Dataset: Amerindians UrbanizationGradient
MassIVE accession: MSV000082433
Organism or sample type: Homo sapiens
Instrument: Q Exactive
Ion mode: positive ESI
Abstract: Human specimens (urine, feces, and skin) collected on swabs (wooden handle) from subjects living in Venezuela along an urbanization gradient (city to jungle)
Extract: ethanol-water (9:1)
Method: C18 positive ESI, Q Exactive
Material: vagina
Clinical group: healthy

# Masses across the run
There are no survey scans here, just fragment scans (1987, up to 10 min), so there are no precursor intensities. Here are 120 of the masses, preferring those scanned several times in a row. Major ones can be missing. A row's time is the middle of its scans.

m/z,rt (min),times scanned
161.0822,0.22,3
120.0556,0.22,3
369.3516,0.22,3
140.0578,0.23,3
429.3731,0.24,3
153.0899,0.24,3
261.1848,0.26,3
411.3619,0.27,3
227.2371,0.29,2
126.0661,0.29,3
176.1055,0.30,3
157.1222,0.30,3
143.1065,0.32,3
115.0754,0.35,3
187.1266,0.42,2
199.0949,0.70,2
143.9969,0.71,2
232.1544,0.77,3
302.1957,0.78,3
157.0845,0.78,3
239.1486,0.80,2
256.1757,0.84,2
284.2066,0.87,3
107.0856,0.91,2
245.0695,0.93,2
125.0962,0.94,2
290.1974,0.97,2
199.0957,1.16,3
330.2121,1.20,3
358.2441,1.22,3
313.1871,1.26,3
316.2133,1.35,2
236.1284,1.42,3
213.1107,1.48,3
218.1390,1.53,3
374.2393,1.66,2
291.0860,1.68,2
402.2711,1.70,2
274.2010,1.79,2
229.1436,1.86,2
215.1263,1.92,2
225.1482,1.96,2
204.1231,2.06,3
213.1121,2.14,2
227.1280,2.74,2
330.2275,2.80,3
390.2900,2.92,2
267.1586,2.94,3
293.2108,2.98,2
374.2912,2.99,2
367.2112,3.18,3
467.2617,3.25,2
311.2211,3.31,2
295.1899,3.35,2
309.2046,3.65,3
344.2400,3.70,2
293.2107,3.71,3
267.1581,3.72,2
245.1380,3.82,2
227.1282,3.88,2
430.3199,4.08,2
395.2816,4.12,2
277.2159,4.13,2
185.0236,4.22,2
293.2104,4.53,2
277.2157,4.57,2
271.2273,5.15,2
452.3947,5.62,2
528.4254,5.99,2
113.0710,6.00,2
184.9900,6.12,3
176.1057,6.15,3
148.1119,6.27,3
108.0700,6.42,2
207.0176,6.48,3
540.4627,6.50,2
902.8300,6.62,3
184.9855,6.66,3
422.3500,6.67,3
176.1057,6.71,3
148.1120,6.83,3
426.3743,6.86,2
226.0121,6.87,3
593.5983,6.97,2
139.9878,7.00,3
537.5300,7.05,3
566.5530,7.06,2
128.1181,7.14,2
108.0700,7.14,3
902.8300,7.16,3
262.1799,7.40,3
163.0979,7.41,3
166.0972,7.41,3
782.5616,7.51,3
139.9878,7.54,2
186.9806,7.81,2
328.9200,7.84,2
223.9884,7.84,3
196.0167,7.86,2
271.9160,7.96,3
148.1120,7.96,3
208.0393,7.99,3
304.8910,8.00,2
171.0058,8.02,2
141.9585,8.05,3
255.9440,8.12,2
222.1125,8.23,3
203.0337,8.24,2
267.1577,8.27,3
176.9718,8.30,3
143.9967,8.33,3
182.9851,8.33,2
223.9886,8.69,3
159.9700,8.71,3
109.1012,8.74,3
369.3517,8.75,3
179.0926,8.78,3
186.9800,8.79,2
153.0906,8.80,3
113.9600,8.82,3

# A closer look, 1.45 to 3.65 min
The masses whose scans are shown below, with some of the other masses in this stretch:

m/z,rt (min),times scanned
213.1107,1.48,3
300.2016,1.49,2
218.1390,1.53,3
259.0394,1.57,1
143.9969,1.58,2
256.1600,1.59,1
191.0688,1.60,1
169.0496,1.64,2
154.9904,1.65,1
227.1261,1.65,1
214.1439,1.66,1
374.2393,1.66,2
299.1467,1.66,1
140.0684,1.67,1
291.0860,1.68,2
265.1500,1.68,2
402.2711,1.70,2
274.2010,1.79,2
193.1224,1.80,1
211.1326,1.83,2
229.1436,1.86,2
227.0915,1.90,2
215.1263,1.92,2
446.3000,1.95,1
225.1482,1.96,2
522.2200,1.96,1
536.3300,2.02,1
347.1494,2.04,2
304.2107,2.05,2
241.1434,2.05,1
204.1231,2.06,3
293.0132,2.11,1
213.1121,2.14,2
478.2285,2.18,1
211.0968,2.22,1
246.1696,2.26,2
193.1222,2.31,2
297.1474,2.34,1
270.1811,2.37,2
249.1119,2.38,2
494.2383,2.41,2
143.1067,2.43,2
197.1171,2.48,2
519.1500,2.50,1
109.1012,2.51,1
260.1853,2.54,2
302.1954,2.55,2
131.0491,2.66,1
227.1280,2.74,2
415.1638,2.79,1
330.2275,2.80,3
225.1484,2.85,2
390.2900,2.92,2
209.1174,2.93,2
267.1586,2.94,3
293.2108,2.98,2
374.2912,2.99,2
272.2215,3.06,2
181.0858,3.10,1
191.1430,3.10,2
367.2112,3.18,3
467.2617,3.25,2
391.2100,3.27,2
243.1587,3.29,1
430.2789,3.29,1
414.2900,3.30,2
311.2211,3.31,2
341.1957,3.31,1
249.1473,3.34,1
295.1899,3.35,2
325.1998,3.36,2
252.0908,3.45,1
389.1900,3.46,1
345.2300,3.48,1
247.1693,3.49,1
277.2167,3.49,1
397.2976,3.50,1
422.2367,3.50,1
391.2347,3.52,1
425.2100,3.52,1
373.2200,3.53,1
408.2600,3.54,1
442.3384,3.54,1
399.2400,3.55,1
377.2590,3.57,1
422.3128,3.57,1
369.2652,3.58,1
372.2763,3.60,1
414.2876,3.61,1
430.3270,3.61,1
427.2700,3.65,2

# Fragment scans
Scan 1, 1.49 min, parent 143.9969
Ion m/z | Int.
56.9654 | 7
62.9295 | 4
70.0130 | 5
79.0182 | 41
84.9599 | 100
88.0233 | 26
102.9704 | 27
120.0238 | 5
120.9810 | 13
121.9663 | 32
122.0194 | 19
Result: Reads as inorganic or metal-containing ion. Confidence 0.80.

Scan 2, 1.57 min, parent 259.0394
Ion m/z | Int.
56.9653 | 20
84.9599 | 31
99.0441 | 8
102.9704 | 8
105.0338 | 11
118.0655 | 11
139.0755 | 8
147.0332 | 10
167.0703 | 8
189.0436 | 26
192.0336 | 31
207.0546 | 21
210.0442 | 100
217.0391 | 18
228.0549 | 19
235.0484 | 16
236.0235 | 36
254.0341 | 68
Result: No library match. No confident formula. Low-mass fragments fit 118.0655 C8H8N+.

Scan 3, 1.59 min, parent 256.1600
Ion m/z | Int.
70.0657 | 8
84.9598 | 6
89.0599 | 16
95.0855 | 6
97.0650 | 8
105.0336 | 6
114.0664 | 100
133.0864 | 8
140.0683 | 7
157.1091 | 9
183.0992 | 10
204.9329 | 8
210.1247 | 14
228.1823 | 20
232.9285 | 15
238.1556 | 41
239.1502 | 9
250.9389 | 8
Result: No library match. No confident formula. Low-mass fragments fit 70.0657 C4H8N+.

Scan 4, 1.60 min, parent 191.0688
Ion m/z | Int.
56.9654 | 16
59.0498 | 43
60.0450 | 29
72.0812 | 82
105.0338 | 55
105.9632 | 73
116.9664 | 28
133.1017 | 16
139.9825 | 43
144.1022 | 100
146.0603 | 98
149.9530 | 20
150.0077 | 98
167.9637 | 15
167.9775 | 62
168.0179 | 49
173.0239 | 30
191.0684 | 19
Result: Tentative composition C9H12NaO3+. A better scan would help confirm this. Much of the strong signal is not assigned to this ion.

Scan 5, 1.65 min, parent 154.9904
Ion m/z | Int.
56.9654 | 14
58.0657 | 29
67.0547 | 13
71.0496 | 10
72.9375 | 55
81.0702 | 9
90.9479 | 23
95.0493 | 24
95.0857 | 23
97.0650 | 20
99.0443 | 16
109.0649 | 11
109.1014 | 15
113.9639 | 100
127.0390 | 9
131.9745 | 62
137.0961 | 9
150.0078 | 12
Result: Reads as iron adduct ion (FeC4H7N2O+). Confidence 0.93.

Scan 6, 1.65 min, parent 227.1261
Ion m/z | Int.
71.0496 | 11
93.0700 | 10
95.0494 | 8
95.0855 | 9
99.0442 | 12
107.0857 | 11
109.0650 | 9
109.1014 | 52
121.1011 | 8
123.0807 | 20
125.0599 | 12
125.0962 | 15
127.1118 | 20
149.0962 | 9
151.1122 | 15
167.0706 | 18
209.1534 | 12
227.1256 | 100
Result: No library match. No confident formula. Low-mass fragments fit 125.0599 C7H9O2+, 123.0807 C8H11O+, 109.1014 C8H13+, 107.0857 C8H11+, 71.0496 C4H7O+.

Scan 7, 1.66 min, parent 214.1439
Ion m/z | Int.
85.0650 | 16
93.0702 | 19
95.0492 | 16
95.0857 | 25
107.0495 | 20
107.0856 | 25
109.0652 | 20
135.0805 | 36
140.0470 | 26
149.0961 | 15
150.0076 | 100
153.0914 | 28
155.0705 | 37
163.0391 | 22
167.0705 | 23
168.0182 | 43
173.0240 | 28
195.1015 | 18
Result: Likely formula C11H16O3 ([M+NH4]+, ion C11H20NO3+). Confidence 0.96.

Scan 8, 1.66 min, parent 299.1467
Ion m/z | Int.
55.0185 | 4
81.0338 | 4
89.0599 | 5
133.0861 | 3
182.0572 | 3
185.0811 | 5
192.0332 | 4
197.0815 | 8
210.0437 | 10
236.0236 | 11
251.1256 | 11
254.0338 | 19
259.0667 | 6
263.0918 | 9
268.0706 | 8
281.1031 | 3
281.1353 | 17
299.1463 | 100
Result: Composition C13H24NaO6+; not identified further. A better scan would help confirm this.

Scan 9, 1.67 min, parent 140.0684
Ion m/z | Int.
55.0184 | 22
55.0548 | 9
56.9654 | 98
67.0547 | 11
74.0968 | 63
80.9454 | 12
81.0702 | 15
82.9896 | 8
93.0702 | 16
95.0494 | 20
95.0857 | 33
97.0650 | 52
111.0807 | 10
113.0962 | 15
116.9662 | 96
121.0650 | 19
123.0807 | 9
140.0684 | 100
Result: Tentative composition C5H11NNaO2+. This spectrum alone may not be enough to confirm it. Much of the strong signal is not assigned to this ion.

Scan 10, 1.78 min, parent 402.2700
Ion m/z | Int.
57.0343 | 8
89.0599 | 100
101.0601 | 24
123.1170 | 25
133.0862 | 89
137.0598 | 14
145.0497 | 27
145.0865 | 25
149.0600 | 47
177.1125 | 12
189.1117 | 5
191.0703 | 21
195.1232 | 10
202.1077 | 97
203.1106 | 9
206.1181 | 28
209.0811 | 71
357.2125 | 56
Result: Tentative composition C17H40NO9+. Confidence 0.53.

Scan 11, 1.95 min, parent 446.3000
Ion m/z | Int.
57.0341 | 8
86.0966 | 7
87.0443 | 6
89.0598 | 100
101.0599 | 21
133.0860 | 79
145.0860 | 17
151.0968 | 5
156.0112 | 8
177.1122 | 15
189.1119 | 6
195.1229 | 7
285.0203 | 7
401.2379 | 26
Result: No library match. No confident formula. Low-mass fragments fit 89.0598 C4H9O2+, 87.0443 C4H7O2+, 86.0966 C5H12N+, 57.0341 C3H5O+. Often a marker: 89.0598 (polyethylene glycol unit); isomers are possible.

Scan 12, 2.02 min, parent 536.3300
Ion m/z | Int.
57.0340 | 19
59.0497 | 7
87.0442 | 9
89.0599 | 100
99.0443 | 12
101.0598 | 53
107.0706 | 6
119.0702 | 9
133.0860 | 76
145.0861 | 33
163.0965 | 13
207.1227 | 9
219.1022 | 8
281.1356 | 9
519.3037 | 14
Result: Likely formula C22H46O13 ([M+NH4]+, ion C22H50NO13+). Confidence 0.86.
Structure candidates for C22H46O13 [M+NH4]+, most likely first: OCCOCCOCCOCCOCC(O)COCC(O)COCCOCCOCCOCCO (in silico) 9% | OCCOCCOCCOCC(O)COCCOCCOCC(O)COCCOCCOCCO (in silico) 5% | OCCOCC(COCCO)(COCCO)COCC(COCCO)(COCCO)COCCO 3% | not listed 83%

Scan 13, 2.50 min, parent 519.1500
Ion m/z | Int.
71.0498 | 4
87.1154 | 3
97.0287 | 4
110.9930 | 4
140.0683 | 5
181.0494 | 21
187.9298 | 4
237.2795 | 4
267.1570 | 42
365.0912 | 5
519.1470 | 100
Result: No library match. No confident formula. Low-mass fragments fit 97.0287 C5H5O2+, 71.0498 C4H7O+.

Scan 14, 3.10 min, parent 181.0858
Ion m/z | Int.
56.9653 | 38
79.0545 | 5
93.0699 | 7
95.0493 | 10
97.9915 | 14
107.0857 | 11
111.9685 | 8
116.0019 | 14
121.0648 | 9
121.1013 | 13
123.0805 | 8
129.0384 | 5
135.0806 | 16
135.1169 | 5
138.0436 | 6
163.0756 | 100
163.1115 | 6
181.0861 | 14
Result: Composition C10H13O3+; not identified further. A better scan would help confirm this. Confidence 0.98.

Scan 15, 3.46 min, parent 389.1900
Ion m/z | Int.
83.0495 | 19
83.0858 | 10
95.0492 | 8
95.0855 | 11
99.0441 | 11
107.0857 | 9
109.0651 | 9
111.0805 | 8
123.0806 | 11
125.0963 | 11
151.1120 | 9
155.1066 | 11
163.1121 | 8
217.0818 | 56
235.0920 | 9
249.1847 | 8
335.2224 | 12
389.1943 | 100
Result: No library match. No confident formula. Low-mass fragments fit 109.0651 C7H9O+, 107.0857 C8H11+, 95.0855 C7H11+, 83.0858 C6H11+, 83.0495 C5H7O+.

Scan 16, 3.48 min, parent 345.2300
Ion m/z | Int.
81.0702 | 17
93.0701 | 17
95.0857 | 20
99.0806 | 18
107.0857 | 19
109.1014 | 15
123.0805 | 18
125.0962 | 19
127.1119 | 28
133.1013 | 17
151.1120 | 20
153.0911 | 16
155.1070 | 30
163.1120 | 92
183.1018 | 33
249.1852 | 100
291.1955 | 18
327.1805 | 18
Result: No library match. Tentative formulas, best first: C17H34N2O3P+ 0.24. Low-mass fragments fit 155.1070 C9H15O2+, 107.0857 C8H11+, 95.0857 C7H11+, 93.0701 C7H9+, 81.0702 C6H9+.

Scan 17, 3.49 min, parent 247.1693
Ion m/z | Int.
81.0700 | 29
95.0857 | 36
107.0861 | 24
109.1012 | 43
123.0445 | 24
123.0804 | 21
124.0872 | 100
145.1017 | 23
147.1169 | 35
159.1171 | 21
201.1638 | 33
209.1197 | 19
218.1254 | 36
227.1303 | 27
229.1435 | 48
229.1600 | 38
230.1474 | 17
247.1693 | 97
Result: Composition C16H23O2+; not identified further. Confidence 0.99.

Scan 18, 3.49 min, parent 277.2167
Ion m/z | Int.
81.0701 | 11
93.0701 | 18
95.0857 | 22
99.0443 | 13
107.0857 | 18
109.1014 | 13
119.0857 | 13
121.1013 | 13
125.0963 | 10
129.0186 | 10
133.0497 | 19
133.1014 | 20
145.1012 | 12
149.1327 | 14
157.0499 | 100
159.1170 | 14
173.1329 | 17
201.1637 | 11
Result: Likely formula C18H28O2 ([M+H]+, ion C18H29O2+). Confidence 0.78.
Structure candidates for C18H28O2 [M+H]+, most likely first: Bolandiol, CC12CCC3C4CCC(O)C=C4CCC3C1CCC2O 7% | CC(=O)CCC=C(C)C=CC1=C(C)C(O)CCC1(C)C 4% | not listed 89%

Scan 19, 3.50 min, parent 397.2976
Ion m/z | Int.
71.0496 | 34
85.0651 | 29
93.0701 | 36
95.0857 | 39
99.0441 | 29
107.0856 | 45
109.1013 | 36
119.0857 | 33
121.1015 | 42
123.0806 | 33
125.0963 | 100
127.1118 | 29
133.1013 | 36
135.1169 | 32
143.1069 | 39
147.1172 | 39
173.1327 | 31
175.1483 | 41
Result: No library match. No confident formula. Low-mass fragments fit 147.1172 C11H15+, 109.1013 C8H13+, 107.0856 C8H11+, 95.0857 C7H11+, 93.0701 C7H9+.

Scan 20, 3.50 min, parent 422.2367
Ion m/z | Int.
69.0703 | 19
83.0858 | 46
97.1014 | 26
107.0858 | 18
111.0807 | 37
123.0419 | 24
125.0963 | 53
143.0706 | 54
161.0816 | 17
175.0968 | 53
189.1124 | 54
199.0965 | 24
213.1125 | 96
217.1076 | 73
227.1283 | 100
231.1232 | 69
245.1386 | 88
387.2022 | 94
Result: Tentative composition C19H36NO9+.

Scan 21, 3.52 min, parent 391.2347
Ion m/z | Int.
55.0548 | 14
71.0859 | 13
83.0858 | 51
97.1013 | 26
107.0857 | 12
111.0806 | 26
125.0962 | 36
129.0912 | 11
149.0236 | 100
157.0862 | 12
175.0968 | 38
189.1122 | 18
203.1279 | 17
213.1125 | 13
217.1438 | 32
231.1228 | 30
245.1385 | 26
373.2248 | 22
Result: Tentative composition C19H35O8+.

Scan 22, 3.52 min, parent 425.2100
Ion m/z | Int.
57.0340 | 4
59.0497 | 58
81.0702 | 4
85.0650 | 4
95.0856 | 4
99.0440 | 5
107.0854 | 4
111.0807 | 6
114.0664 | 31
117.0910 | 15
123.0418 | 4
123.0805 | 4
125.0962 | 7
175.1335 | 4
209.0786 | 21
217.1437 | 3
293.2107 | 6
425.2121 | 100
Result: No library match. No confident formula. Low-mass fragments fit 111.0807 C7H11O+, 95.0856 C7H11+, 85.0650 C5H9O+, 59.0497 C3H7O+, 57.0340 C3H5O+.

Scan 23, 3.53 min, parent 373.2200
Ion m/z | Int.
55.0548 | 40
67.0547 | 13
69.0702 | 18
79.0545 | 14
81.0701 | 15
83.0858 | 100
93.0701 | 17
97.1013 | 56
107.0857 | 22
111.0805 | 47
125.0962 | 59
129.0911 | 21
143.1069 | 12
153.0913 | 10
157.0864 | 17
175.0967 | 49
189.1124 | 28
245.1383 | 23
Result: Tentative composition C19H33O7+. Confidence 0.88.

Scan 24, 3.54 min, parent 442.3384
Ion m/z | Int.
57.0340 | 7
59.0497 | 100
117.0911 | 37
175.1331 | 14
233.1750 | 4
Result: Likely PPG (7), CC(O)COC(C)COC(C)COC(C)COC(C)COC(C)COC(C)CO (C21H44O8, [M+NH4]+). Confidence 0.86.
Structure candidates for C21H44O8 [M+NH4]+, most likely first: PPG (7), CC(O)COC(C)COC(C)COC(C)COC(C)COC(C)COC(C)CO 86% | CC(O)COCC(C)OCC(C)OCC(C)OCC(C)OCC(C)OCC(C)O 3% | not listed 11%

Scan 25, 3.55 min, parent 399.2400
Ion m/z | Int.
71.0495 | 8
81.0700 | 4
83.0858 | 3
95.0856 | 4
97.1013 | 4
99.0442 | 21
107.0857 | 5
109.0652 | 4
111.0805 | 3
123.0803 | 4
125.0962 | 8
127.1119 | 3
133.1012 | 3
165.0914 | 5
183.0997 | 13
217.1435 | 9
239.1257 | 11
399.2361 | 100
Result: Tentative composition C21H35O7+. Confidence 0.74.

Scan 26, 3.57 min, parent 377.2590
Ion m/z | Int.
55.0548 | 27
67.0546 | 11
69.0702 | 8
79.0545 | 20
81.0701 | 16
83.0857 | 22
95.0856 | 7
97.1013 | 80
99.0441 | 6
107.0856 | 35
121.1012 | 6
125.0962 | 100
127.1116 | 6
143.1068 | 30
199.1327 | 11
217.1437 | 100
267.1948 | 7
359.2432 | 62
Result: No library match. No confident formula. Low-mass fragments fit 107.0856 C8H11+, 97.1013 C7H13+, 83.0857 C6H11+, 79.0545 C6H7+, 55.0548 C4H7+.

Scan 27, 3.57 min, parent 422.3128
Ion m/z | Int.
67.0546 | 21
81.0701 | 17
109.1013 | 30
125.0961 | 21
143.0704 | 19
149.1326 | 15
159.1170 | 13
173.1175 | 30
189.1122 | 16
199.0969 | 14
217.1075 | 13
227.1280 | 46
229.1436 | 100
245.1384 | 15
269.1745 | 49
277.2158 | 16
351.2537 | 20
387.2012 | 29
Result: A weak lead: MG 18:1;O3, C21H40O7, [M+NH4]+. Confidence 0.52.

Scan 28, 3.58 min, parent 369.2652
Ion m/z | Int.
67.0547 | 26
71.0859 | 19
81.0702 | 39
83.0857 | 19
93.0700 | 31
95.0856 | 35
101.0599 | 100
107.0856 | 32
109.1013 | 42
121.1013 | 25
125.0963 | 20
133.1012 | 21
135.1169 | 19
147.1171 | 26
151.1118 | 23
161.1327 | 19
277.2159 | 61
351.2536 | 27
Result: Appears at about the same time as scan 27, and together they fit one molecule, C21H40O7, as [M+NH4]+ there and [M+H-2H2O]+ here. So this ion is probably C21H37O5+.

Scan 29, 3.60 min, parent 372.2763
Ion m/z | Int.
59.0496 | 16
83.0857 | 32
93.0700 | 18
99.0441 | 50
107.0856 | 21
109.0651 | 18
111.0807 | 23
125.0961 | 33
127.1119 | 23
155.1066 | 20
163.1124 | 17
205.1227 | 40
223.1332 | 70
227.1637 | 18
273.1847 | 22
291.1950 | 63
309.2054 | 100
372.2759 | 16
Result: Tentative composition C20H38NO5+. A better scan would help confirm this. Confidence 0.74.

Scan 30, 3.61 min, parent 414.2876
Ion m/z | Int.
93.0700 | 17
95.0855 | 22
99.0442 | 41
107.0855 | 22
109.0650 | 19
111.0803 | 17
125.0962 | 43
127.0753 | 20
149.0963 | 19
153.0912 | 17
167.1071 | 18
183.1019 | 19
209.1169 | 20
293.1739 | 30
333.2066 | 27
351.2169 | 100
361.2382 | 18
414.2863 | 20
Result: Tentative composition C22H40NO6+. A better scan would help confirm this. Confidence 0.64.

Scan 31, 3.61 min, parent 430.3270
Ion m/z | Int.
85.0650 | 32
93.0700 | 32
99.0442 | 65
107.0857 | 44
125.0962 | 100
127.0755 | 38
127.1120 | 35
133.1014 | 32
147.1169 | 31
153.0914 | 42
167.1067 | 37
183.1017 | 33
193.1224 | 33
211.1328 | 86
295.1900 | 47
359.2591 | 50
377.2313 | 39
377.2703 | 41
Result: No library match. No confident formula. Low-mass fragments fit 147.1169 C11H15+, 127.1120 C8H15O+, 107.0857 C8H11+, 93.0700 C7H9+, 85.0650 C5H9O+.

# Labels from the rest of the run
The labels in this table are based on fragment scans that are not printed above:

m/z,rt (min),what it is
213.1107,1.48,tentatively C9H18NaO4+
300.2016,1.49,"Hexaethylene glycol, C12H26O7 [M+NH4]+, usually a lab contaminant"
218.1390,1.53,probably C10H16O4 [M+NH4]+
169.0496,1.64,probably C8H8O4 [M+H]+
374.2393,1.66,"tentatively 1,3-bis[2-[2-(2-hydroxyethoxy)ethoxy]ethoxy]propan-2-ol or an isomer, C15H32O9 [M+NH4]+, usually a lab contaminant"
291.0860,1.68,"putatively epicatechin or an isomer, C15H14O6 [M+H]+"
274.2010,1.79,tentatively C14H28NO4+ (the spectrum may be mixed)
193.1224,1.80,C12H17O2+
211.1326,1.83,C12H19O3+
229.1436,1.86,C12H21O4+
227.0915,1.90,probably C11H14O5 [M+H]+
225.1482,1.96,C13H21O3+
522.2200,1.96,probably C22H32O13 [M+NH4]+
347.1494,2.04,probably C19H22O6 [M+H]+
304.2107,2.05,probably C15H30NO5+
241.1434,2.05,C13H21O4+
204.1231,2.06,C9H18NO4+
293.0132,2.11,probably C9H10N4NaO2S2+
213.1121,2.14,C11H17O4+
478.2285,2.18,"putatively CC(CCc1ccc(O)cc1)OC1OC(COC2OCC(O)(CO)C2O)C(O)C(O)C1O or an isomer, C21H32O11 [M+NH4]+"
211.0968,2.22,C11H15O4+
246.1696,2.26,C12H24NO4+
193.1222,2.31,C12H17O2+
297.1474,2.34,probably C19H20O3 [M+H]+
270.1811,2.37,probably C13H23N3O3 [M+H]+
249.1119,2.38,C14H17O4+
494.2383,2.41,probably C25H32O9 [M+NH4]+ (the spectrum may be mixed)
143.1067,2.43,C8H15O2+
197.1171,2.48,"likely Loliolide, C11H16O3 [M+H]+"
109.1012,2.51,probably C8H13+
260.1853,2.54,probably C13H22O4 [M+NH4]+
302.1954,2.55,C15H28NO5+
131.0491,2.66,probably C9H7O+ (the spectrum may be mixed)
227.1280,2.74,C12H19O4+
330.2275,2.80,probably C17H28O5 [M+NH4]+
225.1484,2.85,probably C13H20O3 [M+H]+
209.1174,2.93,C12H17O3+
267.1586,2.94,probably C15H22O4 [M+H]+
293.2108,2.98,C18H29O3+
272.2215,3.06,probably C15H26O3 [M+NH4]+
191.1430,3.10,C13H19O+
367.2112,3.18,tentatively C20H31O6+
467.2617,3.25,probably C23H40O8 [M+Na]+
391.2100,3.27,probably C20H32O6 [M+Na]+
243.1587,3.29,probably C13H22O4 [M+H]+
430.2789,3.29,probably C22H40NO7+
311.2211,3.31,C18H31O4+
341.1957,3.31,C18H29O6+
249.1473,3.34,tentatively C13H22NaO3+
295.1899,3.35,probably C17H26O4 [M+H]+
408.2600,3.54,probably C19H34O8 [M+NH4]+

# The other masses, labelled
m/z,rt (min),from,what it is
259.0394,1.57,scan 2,no label
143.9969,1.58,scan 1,probably an inorganic or metal-containing ion
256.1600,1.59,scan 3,no label
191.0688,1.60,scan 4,tentatively C9H12NaO3+ (the spectrum may be mixed)
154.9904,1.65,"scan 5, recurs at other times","probably an iron adduct ion (perhaps background, or a peak's tail)"
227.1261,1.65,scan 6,no label
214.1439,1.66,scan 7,probably C11H16O3 [M+NH4]+
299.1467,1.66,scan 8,probably C13H24NaO6+
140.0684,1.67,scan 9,tentatively C5H11NNaO2+ (the spectrum may be mixed)
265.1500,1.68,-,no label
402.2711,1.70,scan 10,tentatively C17H40NO9+
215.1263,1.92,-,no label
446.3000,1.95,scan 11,no label
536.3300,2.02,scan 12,probably C22H46O13 [M+NH4]+
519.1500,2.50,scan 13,no label
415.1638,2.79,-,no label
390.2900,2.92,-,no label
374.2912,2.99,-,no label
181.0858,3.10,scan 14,probably C10H13O3+
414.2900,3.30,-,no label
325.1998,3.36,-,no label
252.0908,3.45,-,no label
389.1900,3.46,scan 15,no label
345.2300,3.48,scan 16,no label
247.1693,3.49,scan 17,C16H23O2+
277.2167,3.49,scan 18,probably C18H28O2 [M+H]+
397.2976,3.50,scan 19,no label
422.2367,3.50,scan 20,tentatively C19H36NO9+
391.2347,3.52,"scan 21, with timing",probably [M+H]+ of the molecule that gives 408.2600 (C19H34O8)
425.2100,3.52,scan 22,no label
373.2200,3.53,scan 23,tentatively C19H33O7+
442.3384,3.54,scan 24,"likely PPG (7), C21H44O8 [M+NH4]+, usually a lab contaminant"
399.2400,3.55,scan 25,tentatively C21H35O7+
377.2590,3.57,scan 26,no label
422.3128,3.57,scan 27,"tentatively MG 18:1;O3, C21H40O7 [M+NH4]+"
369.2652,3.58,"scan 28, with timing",probably [M+H-2H2O]+ of the molecule that gives 422.3128 (tentatively MG 18:1;O3)
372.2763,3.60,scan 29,tentatively C20H38NO5+
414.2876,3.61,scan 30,tentatively C22H40NO6+
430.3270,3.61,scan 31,no label
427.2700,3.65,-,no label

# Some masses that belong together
- At 3.54 min, 2 masses probably come from one molecule, C19H34O8: 408.2600 [M+NH4]+ and 391.2347 [M+H]+.
- At 3.57 min, 2 masses probably come from one molecule, tentatively MG 18:1;O3 (C21H40O7): 422.3128 [M+NH4]+ and 369.2652 [M+H-2H2O]+.